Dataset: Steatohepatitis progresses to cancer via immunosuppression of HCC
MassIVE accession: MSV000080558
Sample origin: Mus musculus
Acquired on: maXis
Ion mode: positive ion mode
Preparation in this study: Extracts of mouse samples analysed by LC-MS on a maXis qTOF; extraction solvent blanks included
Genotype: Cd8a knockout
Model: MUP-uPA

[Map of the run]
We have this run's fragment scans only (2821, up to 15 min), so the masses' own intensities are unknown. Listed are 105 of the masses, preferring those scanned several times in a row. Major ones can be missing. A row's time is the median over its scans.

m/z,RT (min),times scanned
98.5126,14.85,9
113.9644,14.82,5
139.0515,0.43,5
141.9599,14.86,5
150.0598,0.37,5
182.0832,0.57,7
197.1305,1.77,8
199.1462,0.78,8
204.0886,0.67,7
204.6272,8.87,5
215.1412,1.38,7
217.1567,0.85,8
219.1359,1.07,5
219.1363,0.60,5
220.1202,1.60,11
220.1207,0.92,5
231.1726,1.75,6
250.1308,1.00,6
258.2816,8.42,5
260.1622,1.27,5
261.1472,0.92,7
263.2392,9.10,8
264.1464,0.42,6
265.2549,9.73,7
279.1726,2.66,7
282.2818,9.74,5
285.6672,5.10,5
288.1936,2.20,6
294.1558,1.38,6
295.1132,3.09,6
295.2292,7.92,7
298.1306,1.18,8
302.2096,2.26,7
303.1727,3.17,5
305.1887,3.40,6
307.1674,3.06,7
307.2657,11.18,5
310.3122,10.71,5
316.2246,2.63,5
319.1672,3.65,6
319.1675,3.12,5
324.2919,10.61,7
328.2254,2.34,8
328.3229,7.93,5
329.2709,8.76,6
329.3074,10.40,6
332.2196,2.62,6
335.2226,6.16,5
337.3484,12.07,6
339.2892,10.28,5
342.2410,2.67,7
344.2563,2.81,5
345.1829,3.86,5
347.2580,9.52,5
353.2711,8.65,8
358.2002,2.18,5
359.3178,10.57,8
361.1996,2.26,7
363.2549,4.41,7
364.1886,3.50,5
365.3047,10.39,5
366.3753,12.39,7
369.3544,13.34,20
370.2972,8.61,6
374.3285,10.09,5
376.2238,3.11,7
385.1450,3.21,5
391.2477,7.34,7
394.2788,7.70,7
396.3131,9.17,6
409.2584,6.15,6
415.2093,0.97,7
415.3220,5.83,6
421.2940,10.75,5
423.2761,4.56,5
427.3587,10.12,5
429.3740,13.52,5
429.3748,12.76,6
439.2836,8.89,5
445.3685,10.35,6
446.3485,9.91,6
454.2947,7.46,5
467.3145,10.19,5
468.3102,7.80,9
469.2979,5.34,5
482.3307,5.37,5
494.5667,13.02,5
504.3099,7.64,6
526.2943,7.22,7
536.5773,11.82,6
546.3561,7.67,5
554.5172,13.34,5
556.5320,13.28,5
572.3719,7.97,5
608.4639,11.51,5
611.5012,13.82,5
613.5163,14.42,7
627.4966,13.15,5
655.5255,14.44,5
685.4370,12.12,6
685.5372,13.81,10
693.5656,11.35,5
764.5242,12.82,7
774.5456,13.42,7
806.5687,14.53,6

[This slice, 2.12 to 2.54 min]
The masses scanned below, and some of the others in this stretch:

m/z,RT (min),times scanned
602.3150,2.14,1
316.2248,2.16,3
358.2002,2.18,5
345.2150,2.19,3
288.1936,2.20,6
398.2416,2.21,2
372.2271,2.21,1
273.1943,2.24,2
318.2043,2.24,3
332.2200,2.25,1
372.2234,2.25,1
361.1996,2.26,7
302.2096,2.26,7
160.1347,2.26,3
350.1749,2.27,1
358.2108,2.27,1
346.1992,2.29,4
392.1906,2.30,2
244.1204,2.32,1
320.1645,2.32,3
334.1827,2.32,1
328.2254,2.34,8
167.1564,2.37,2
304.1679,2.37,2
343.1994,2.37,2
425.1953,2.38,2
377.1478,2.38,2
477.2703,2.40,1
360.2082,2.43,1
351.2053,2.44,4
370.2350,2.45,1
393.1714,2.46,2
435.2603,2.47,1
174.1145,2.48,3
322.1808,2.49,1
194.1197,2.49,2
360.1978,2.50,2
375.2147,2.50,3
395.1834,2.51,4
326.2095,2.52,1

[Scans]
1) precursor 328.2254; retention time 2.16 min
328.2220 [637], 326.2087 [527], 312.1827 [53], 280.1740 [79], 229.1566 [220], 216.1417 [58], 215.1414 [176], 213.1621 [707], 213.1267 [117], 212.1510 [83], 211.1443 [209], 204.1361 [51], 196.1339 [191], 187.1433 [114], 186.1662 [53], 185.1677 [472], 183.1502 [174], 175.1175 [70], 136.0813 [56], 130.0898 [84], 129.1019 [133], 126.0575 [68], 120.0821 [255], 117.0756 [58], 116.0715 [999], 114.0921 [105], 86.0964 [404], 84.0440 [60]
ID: [M+H]+ of C16H29N3O4; a weak lead is Ile-Val-Pro, CCC(C)C(N)C(=O)NC(C(=O)N1CCCC1C(=O)O)C(C)C or something close to it.
Assigned peaks:
  84.0440 C4H6NO+
  86.0964 C5H12N+
  114.0921 C6H12NO+
  116.0715 C5H10NO2+
  120.0821 C8H10N+
  126.0575 C6H8NO2+
  129.1019 C6H13N2O+
  183.1502 C10H19N2O+
  185.1677 C10H21N2O+
  187.1433 C9H19N2O2+
  196.1339 C11H18NO2+
  204.1361 C8H18N3O3+
  211.1443 C11H19N2O2+
  213.1621 C11H21N2O2+
  215.1414 C10H19N2O3+
  216.1417 C14H18NO+
  229.1566 C11H21N2O3+
  328.2220 precursor
Chance of each structure for C16H29N3O4 [M+H]+:
  Leu-Val-Pro, CC(C)CC(N)C(=O)NC(C(=O)N1CCCC1C(=O)O)C(C)C (6%)
  Ile-Val-Pro, CCC(C)C(N)C(=O)NC(C(=O)N1CCCC1C(=O)O)C(C)C (6%)
  other (88%)

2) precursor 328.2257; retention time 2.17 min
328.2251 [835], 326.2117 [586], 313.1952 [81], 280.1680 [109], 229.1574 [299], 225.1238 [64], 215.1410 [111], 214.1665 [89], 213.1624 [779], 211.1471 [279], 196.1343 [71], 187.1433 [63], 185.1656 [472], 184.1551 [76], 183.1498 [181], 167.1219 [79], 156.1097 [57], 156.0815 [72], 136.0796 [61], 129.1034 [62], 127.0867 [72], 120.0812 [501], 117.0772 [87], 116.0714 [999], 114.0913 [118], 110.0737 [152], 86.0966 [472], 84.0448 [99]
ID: [M+H]+ of C16H29N3O4; a weak lead is Ile-Val-Pro, CCC(C)C(N)C(=O)NC(C(=O)N1CCCC1C(=O)O)C(C)C or something close to it.
Assigned peaks:
  84.0448 C4H6NO+
  86.0966 C5H12N+
  114.0913 C6H12NO+
  116.0714 C5H10NO2+
  120.0812 C8H10N+
  127.0867 C6H11N2O+
  129.1034 C6H13N2O+
  156.0815 C11H10N+
  183.1498 C10H19N2O+
  185.1656 C10H21N2O+
  187.1433 C9H19N2O2+
  196.1343 C11H18NO2+
  211.1471 C11H19N2O2+
  213.1624 C11H21N2O2+
  215.1410 C10H19N2O3+
  225.1238 C11H17N2O3+
  229.1574 C11H21N2O3+
  280.1680 C14H22N3O3+
  328.2251 precursor
Chance of each structure for C16H29N3O4 [M+H]+:
  Leu-Val-Pro, CC(C)CC(N)C(=O)NC(C(=O)N1CCCC1C(=O)O)C(C)C (6%)
  Ile-Val-Pro, CCC(C)C(N)C(=O)NC(C(=O)N1CCCC1C(=O)O)C(C)C (6%)
  other (88%)

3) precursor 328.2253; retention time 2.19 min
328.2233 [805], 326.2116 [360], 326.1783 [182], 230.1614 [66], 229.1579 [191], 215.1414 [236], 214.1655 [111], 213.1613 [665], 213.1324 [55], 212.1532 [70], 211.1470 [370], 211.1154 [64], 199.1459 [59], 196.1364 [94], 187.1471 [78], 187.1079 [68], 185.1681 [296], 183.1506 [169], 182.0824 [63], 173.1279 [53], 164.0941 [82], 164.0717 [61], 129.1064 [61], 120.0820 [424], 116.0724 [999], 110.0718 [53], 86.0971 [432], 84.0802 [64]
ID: [M+H]+ of C16H29N3O4; a weak lead is Ile-Val-Pro, CCC(C)C(N)C(=O)NC(C(=O)N1CCCC1C(=O)O)C(C)C or something close to it.
Assigned peaks:
  84.0802 C5H10N+
  86.0971 C5H12N+
  110.0718 C5H8N3+
  116.0724 C5H10NO2+
  120.0820 C8H10N+
  164.0717 C9H10NO2+
  164.0941 C6H14NO4+
  173.1279 C8H17N2O2+
  182.0824 C9H12NO3+
  183.1506 C10H19N2O+
  185.1681 C10H21N2O+
  187.1079 C8H15N2O3+
  187.1471 C9H19N2O2+
  196.1364 C11H18NO2+
  199.1459 C10H19N2O2+
  211.1470 C11H19N2O2+
  213.1613 C11H21N2O2+
  215.1414 C10H19N2O3+
  229.1579 C11H21N2O3+
  328.2233 precursor
Chance of each structure for C16H29N3O4 [M+H]+:
  Leu-Val-Pro, CC(C)CC(N)C(=O)NC(C(=O)N1CCCC1C(=O)O)C(C)C (6%)
  Ile-Val-Pro, CCC(C)C(N)C(=O)NC(C(=O)N1CCCC1C(=O)O)C(C)C (6%)
  other (88%)

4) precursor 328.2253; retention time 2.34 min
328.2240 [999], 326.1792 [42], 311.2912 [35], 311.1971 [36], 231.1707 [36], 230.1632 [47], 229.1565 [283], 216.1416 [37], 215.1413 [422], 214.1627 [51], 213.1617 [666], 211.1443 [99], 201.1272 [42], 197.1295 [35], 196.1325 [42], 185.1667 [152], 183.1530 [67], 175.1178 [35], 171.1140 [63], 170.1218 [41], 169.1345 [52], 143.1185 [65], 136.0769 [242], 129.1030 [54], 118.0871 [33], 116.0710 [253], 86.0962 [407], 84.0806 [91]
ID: [M+H]+ of C16H29N3O4; a weak lead is Ile-Pro-Val, CCC(C)C(N)C(=O)N1CCCC1C(=O)NC(C(=O)O)C(C)C or something close to it.
Assigned peaks:
  84.0806 C5H10N+
  86.0962 C5H12N+
  116.0710 C5H10NO2+
  118.0871 C5H12NO2+
  129.1030 C6H13N2O+
  136.0769 C8H10NO+
  143.1185 C7H15N2O+
  169.1345 C9H17N2O+
  171.1140 C8H15N2O2+
  185.1667 C10H21N2O+
  197.1295 C10H17N2O2+
  201.1272 C14H17O+
  211.1443 C11H19N2O2+
  213.1617 C11H21N2O2+
  215.1413 C10H19N2O3+
  216.1416 C14H18NO+
  229.1565 C11H21N2O3+
  231.1707 C11H23N2O3+
  311.1971 C16H27N2O4+
  328.2240 precursor
Chance of each structure for C16H29N3O4 [M+H]+:
  Ile-Pro-Val, CCC(C)C(N)C(=O)N1CCCC1C(=O)NC(C(=O)O)C(C)C (14%)
  Leu-Pro-Val, CC(C)CC(N)C(=O)N1CCCC1C(=O)NC(C(=O)O)C(C)C (6%)
  Leu-Val-Pro, CC(C)CC(N)C(=O)NC(C(=O)N1CCCC1C(=O)O)C(C)C (3%)
  other (77%)

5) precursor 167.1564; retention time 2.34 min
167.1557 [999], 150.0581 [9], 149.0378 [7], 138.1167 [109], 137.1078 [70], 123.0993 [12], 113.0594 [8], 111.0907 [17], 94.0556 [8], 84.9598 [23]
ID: Ion formula probably C10H19N2+.
Assigned peaks:
  111.0907 C6H11N2+
  137.1078 C8H13N2+
  167.1557 precursor

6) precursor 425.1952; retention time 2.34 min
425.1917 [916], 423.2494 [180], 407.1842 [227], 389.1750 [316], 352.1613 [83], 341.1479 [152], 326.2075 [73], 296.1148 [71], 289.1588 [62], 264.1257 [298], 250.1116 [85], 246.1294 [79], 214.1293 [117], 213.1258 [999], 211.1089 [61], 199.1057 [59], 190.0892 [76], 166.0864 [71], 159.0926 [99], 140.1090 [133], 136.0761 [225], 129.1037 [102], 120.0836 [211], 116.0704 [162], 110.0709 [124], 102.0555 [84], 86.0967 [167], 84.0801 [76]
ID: Likely formula C20H28N2O8 ([M+H]+, ion C20H29N2O8+). Class: Carboxylic acids and derivatives. A better scan would help confirm this.
Assigned peaks:
  84.0801 C5H10N+
  86.0967 C5H12N+
  102.0555 C4H8NO2+
  116.0704 C5H10NO2+
  129.1037 C6H13N2O+
  136.0761 C8H10NO+
  140.1090 C8H14NO+
  159.0926 C10H11N2+
  166.0864 C9H12NO2+
  190.0892 C11H12NO2+
  211.1089 C10H15N2O3+
  213.1258 C10H17N2O3+
  246.1294 C18H16N+
  250.1116 C13H16NO4+
  264.1257 C14H18NO4+
  289.1588 C16H21N2O3+
  296.1148 C14H18NO6+
  389.1750 C20H25N2O6+
  407.1842 C20H27N2O7+
  425.1917 precursor
Chance of each structure for C20H28N2O8 [M+H]+:
  O=C(CNC(Cc1ccccc1)C(=O)N1CCCC1C(=O)O)C(O)C(O)C(O)CO (in silico) (9%)
  O=C(O)C1CCCN1C(=O)C(Cc1ccccc1)NCC1(O)OC(CO)C(O)C1O (in silico) (4%)
  other (87%)

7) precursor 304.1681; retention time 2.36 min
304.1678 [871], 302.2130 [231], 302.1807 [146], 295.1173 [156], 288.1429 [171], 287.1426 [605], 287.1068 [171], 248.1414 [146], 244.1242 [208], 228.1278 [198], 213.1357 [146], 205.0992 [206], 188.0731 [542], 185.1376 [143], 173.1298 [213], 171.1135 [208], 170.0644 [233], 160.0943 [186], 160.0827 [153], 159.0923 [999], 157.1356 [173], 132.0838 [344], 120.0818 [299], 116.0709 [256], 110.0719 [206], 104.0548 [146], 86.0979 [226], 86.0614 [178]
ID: Ion formula probably C16H22N3O3+.
Assigned peaks:
  86.0614 C4H8NO+
  86.0979 C5H12N+
  110.0719 C5H8N3+
  116.0709 C5H10NO2+
  120.0818 C8H10N+
  157.1356 C8H17N2O+
  159.0923 C10H11N2+
  171.1135 C8H15N2O2+
  173.1298 C8H17N2O2+
  188.0731 C11H10NO2+
  205.0992 C11H13N2O2+
  248.1414 C13H18N3O2+
  287.1426 C16H19N2O3+
  304.1678 precursor
Chance of each structure for C16H21N3O3 [M+H]+:
  tryptophylvaline, CC(C)C(NC(=O)C(N)Cc1c[nH]c2ccccc12)C(=O)O (20%)
  2-(2-aminopentanoylamino)-3-(1H-indol-3-yl)propanoic acid, CCCC(N)C(=O)NC(Cc1c[nH]c2ccccc12)C(=O)O (10%)
  Val-trp, CC(C)C(N)C(=O)NC(Cc1c[nH]c2ccccc12)C(=O)O (10%)
  CCCC(NC(=O)C(N)Cc1c[nH]c2ccccc12)C(=O)O (in silico) (3%)
  other (57%)

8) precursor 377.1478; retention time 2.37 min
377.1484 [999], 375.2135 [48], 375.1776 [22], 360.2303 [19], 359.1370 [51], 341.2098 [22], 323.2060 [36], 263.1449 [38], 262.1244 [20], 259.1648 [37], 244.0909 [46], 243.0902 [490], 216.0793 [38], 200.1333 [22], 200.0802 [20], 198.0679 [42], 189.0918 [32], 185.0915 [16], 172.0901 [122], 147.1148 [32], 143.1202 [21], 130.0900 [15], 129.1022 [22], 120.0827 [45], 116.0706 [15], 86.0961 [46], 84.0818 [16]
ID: Likely Riboflavin, Cc1cc2nc3c(=O)[nH]c(=O)nc-3n(CC(O)C(O)C(O)CO)c2cc1C (C17H20N4O6, [M+H]+).
Assigned peaks:
  86.0961 C5H12N+
  120.0827 C8H10N+
  129.1022 C6H13N2O+
  143.1202 C7H15N2O+
  147.1148 C6H15N2O2+
  189.0918 C12H13O2+
  198.0679 C11H8N3O+
  216.0793 C11H10N3O2+
  359.1370 C17H19N4O5+
  377.1484 precursor
Chance of each structure for C17H20N4O6 [M+H]+:
  Riboflavin, Cc1cc2nc3c(=O)[nH]c(=O)nc-3n(CC(O)C(O)C(O)CO)c2cc1C (87%)
  other (13%)

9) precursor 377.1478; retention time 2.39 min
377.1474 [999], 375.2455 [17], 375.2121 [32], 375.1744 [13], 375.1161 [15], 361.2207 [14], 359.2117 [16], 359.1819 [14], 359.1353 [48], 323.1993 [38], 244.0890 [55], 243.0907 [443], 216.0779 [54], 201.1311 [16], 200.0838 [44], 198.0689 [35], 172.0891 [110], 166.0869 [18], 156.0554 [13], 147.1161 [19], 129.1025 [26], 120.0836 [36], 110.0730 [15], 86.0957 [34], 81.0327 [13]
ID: Level 3: C17H20N4O6 | [M+H]+ | Riboflavin or isomer | Cc1cc2nc3c(=O)[nH]c(=O)nc-3n(CC(O)C(O)C(O)CO)c2cc1C.
Assigned peaks:
  172.0891 C10H10N3+
  200.0838 C11H10N3O+
  359.1353 C17H19N4O5+
  377.1474 precursor

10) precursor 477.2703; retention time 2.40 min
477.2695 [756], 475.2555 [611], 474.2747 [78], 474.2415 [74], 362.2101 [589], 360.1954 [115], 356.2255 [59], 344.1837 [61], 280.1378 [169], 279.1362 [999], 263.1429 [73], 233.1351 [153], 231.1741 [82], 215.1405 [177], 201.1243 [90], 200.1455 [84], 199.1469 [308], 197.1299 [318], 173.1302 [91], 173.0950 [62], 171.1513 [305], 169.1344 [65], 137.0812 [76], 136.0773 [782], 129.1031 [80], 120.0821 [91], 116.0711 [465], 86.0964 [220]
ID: Likely formula C24H36N4O6 ([M+H]+, ion C24H37N4O6+).
Assigned peaks:
  86.0964 C5H12N+
  116.0711 C5H10NO2+
  120.0821 C8H10N+
  129.1031 C6H13N2O+
  136.0773 C8H10NO+
  169.1344 C9H17N2O+
  171.1513 C9H19N2O+
  173.0950 C7H13N2O3+
  173.1302 C8H17N2O2+
  197.1299 C10H17N2O2+
  199.1469 C10H19N2O2+
  200.1455 C14H18N+
  201.1243 C9H17N2O3+
  215.1405 C10H19N2O3+
  233.1351 C18H17+
  263.1429 C14H19N2O3+
  279.1362 C14H19N2O4+
  344.1837 C15H26N3O6+
  356.2255 C22H30NO3+
  360.1954 C19H26N3O4+
  362.2101 C19H28N3O4+
  477.2695 precursor

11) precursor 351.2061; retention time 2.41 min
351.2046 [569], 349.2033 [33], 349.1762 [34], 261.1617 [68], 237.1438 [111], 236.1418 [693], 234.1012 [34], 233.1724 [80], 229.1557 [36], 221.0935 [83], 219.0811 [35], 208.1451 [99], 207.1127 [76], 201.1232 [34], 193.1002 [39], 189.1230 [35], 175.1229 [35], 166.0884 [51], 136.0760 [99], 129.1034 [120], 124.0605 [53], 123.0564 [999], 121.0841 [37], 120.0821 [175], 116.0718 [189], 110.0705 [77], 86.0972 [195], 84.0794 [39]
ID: Ion formula probably C17H27N4O4+.
Assigned peaks:
  86.0972 C5H12N+
  110.0705 C5H8N3+
  116.0718 C5H10NO2+
  120.0821 C8H10N+
  123.0564 C6H7N2O+
  129.1034 C6H13N2O+
  136.0760 C8H10NO+
  166.0884 C9H12NO2+
  208.1451 C11H18N3O+
  221.0935 C11H13N2O3+
  236.1418 C12H18N3O2+
  261.1617 C15H21N2O2+
  351.2046 precursor

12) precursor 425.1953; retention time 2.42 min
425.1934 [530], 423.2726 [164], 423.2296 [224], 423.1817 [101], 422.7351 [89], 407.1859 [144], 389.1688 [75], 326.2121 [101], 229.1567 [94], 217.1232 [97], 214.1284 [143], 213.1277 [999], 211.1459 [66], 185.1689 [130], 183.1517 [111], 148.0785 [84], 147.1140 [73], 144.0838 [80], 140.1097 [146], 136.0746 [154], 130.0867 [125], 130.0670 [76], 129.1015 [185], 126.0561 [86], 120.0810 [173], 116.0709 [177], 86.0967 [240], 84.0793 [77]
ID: Likely formula C20H28N2O8 ([M+H]+, ion C20H29N2O8+). A better scan would help confirm this.
Assigned peaks:
  86.0967 C5H12N+
  116.0709 C5H10NO2+
  120.0810 C8H10N+
  126.0561 C6H8NO2+
  129.1015 C6H13N2O+
  130.0670 C9H8N+
  130.0867 C6H12NO2+
  140.1097 C8H14NO+
  147.1140 C6H15N2O2+
  148.0785 C9H10NO+
  183.1517 C10H19N2O+
  211.1459 C11H19N2O2+
  213.1277 C15H17O+
  217.1232 C14H17O2+
  229.1567 C11H21N2O3+
  389.1688 C20H25N2O6+
  407.1859 C20H27N2O7+
  425.1934 precursor
Chance of each structure for C20H28N2O8 [M+H]+:
  O=C(CNC(Cc1ccccc1)C(=O)N1CCCC1C(=O)O)C(O)C(O)C(O)CO (in silico) (7%)
  O=C(O)C1CCCN1C(=O)C(Cc1ccccc1)NCC1(O)OC(CO)C(O)C1O (in silico) (3%)
  other (90%)

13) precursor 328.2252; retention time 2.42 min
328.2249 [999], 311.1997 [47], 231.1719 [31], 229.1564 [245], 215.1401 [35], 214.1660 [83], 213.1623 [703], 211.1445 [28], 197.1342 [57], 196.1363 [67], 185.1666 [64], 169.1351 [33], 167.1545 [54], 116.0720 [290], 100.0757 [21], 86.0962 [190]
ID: Likely formula C16H29N3O4 ([M+H]+, ion C16H30N3O4+). Class: Carboxylic acids and derivatives.
Assigned peaks:
  86.0962 C5H12N+
  116.0720 C5H10NO2+
  167.1545 C10H19N2+
  169.1351 C9H17N2O+
  185.1666 C10H21N2O+
  196.1363 C11H18NO2+
  197.1342 C15H17+
  211.1445 C11H19N2O2+
  213.1623 C11H21N2O2+
  215.1401 C10H19N2O3+
  229.1564 C11H21N2O3+
  231.1719 C11H23N2O3+
  311.1997 C16H27N2O4+
  328.2249 precursor
Chance of each structure for C16H29N3O4 [M+H]+:
  Val-Leu-Pro, CC(C)CC(NC(=O)C(N)C(C)C)C(=O)N1CCCC1C(=O)O (15%)
  Val-Ile-Pro, CCC(C)C(NC(=O)C(N)C(C)C)C(=O)N1CCCC1C(=O)O (10%)
  Ile-Val-Pro, CCC(C)C(N)C(=O)NC(C(=O)N1CCCC1C(=O)O)C(C)C (5%)
  Leu-Val-Pro, CC(C)CC(N)C(=O)NC(C(=O)N1CCCC1C(=O)O)C(C)C (5%)
  other (65%)

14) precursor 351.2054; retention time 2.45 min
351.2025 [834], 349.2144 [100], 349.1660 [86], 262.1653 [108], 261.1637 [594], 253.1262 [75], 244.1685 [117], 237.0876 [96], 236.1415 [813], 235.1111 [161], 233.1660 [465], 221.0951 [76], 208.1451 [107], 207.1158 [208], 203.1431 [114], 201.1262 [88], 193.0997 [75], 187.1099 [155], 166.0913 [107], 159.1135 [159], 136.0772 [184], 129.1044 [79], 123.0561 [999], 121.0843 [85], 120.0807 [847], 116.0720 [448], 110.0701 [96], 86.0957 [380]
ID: Likely formula C17H26N4O4 ([M+H]+, ion C17H27N4O4+). A better scan would help confirm this.
Assigned peaks:
  86.0957 C5H12N+
  116.0720 C5H10NO2+
  120.0807 C8H10N+
  123.0561 C6H7N2O+
  129.1044 C6H13N2O+
  136.0772 C8H10NO+
  159.1135 C7H15N2O2+
  187.1099 C8H15N2O3+
  193.0997 C10H13N2O2+
  201.1262 C9H17N2O3+
  208.1451 C11H18N3O+
  233.1660 C14H21N2O+
  235.1111 C12H15N2O3+
  236.1415 C12H18N3O2+
  237.0876 C11H13N2O4+
  261.1637 C15H21N2O2+
  351.2025 precursor

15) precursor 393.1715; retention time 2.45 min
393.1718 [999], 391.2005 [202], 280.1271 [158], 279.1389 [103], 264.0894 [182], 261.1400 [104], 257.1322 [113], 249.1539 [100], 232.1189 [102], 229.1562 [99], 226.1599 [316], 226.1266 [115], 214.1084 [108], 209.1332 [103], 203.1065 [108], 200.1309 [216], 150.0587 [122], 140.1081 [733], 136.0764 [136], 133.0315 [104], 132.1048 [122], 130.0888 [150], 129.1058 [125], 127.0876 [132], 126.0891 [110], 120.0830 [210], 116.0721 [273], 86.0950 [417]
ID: Fragments with one fitting formula: 130.0888 C6H12NO2+, 116.0721 C5H10NO2+.

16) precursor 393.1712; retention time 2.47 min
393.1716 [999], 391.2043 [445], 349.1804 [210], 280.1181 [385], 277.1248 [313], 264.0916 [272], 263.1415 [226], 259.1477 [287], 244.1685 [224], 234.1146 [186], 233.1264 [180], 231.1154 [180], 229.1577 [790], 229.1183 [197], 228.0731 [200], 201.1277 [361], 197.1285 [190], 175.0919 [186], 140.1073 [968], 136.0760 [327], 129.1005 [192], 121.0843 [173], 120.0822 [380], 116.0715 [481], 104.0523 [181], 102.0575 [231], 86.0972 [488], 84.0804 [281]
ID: Precursor loses CO2 to 349.1804, C6H10O5 to 231.1154. Fragments with one fitting formula: 116.0715 C5H10NO2+, 102.0575 C4H8NO2+, 86.0972 C5H12N+, 84.0804 C5H10N+. Possible markers: 86.0972 (leucine or isoleucine immonium), 84.0804 (lysine or pipecolate immonium).

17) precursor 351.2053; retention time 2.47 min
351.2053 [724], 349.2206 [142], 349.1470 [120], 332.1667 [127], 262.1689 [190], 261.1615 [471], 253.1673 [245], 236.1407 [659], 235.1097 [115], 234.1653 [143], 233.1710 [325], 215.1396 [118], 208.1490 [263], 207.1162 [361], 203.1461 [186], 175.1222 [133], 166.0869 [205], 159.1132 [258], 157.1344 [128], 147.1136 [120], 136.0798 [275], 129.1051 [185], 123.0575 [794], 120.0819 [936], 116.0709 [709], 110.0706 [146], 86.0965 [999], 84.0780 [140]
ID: Likely formula C17H26N4O4 ([M+H]+, ion C17H27N4O4+). A better scan would help confirm this.
Assigned peaks:
  86.0965 C5H12N+
  110.0706 C5H8N3+
  116.0709 C5H10NO2+
  120.0819 C8H10N+
  123.0575 C6H7N2O+
  147.1136 C6H15N2O2+
  157.1344 C8H17N2O+
  159.1132 C7H15N2O2+
  166.0869 C9H12NO2+
  203.1461 C14H19O+
  215.1396 C10H19N2O3+
  235.1097 C12H15N2O3+
  236.1407 C12H18N3O2+
  253.1673 C12H21N4O2+
  261.1615 C15H21N2O2+
  351.2053 precursor

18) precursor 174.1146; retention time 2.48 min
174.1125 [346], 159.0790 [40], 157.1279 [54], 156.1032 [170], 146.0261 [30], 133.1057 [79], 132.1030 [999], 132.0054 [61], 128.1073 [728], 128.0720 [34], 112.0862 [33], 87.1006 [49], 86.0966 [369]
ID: [M+H]+ of C8H15NO3; a weak lead is N-acetyl-l-leucine, CC(=O)NC(CC(C)C)C(=O)O or something close to it.
Assigned peaks:
  86.0966 C5H12N+
  128.1073 C7H14NO+
  132.1030 C6H14NO2+
  156.1032 C8H14NO2+
  174.1125 precursor

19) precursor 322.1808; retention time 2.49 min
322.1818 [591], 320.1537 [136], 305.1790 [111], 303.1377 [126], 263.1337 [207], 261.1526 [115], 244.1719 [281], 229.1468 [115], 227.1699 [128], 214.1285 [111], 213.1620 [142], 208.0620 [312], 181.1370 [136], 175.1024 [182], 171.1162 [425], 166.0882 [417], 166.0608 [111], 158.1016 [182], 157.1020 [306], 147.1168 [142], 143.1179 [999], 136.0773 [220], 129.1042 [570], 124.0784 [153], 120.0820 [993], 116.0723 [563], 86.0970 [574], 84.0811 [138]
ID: Likely formula C16H23N3O4 ([M+H]+, ion C16H24N3O4+).
Assigned peaks:
  84.0811 C5H10N+
  86.0970 C5H12N+
  116.0723 C5H10NO2+
  120.0820 C8H10N+
  124.0784 C7H10NO+
  129.1042 C6H13N2O+
  136.0773 C8H10NO+
  143.1179 C7H15N2O+
  147.1168 C11H15+
  157.1020 C12H13+
  166.0608 C7H8N3O2+
  166.0882 C9H12NO2+
  171.1162 C13H15+
  208.0620 C10H10NO4+
  213.1620 C11H21N2O2+
  229.1468 C12H21O4+
  322.1818 precursor

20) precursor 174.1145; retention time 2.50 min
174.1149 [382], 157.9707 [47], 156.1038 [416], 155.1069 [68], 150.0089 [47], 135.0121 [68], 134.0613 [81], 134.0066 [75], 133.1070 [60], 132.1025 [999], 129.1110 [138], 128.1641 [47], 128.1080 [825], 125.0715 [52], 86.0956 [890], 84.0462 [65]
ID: [M+H]+ of C8H15NO3; a weak lead is N-acetyl-l-leucine, CC(=O)NC(CC(C)C)C(=O)O or something close to it.
Assigned peaks:
  84.0462 C4H6NO+
  86.0956 C5H12N+
  128.1080 C7H14NO+
  132.1025 C6H14NO2+
  156.1038 C8H14NO2+
  174.1149 precursor

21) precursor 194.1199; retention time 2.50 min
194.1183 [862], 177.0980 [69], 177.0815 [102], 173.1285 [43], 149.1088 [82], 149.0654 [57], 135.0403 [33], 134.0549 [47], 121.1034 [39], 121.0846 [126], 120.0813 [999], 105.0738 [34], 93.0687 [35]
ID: Likely formula C11H15NO2 ([M+H]+, ion C11H16NO2+). A better scan would help confirm this.
Assigned peaks:
  120.0813 C8H10N+
  194.1183 precursor
Chance of each structure for C11H15NO2 [M+H]+:
  Ethyl L-phenylalanate, CCOC(=O)C(N)Cc1ccccc1 (28%)
  other (72%)

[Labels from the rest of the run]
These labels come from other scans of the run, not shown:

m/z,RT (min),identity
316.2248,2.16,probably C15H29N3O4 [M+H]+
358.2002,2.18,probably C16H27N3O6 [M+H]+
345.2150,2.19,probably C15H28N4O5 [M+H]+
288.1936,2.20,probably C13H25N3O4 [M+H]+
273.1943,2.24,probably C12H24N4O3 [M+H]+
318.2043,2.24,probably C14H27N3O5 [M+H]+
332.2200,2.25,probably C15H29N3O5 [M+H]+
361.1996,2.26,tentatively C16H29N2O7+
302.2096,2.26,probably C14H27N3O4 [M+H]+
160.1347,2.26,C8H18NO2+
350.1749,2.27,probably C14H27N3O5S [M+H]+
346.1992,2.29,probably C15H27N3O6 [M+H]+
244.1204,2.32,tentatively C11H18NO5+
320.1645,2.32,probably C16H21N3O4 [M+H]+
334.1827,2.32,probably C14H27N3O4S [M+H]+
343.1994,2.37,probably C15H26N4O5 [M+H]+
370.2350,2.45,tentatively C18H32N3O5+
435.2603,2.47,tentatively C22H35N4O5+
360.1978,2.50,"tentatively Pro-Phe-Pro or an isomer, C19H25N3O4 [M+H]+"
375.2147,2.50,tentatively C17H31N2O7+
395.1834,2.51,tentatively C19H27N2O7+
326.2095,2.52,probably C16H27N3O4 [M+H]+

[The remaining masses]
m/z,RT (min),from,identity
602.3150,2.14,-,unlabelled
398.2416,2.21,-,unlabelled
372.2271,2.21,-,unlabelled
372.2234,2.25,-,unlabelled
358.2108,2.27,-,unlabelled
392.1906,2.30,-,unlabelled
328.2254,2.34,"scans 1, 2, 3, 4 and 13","tentatively Ile-Val-Pro or an isomer, C16H29N3O4 [M+H]+"
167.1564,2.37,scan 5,tentatively C10H19N2+
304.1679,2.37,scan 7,tentatively C16H22N3O3+
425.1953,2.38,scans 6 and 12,probably C20H28N2O8 [M+H]+
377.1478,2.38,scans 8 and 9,"likely Riboflavin, C17H20N4O6 [M+H]+"
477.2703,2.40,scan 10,probably C24H36N4O6 [M+H]+
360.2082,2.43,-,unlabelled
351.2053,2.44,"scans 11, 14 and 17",probably C17H26N4O4 [M+H]+
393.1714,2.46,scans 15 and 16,unlabelled
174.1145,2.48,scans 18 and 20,"tentatively N-acetyl-l-leucine or an isomer, C8H15NO3 [M+H]+"
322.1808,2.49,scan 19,probably C16H23N3O4 [M+H]+
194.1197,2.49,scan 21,probably C11H15NO2 [M+H]+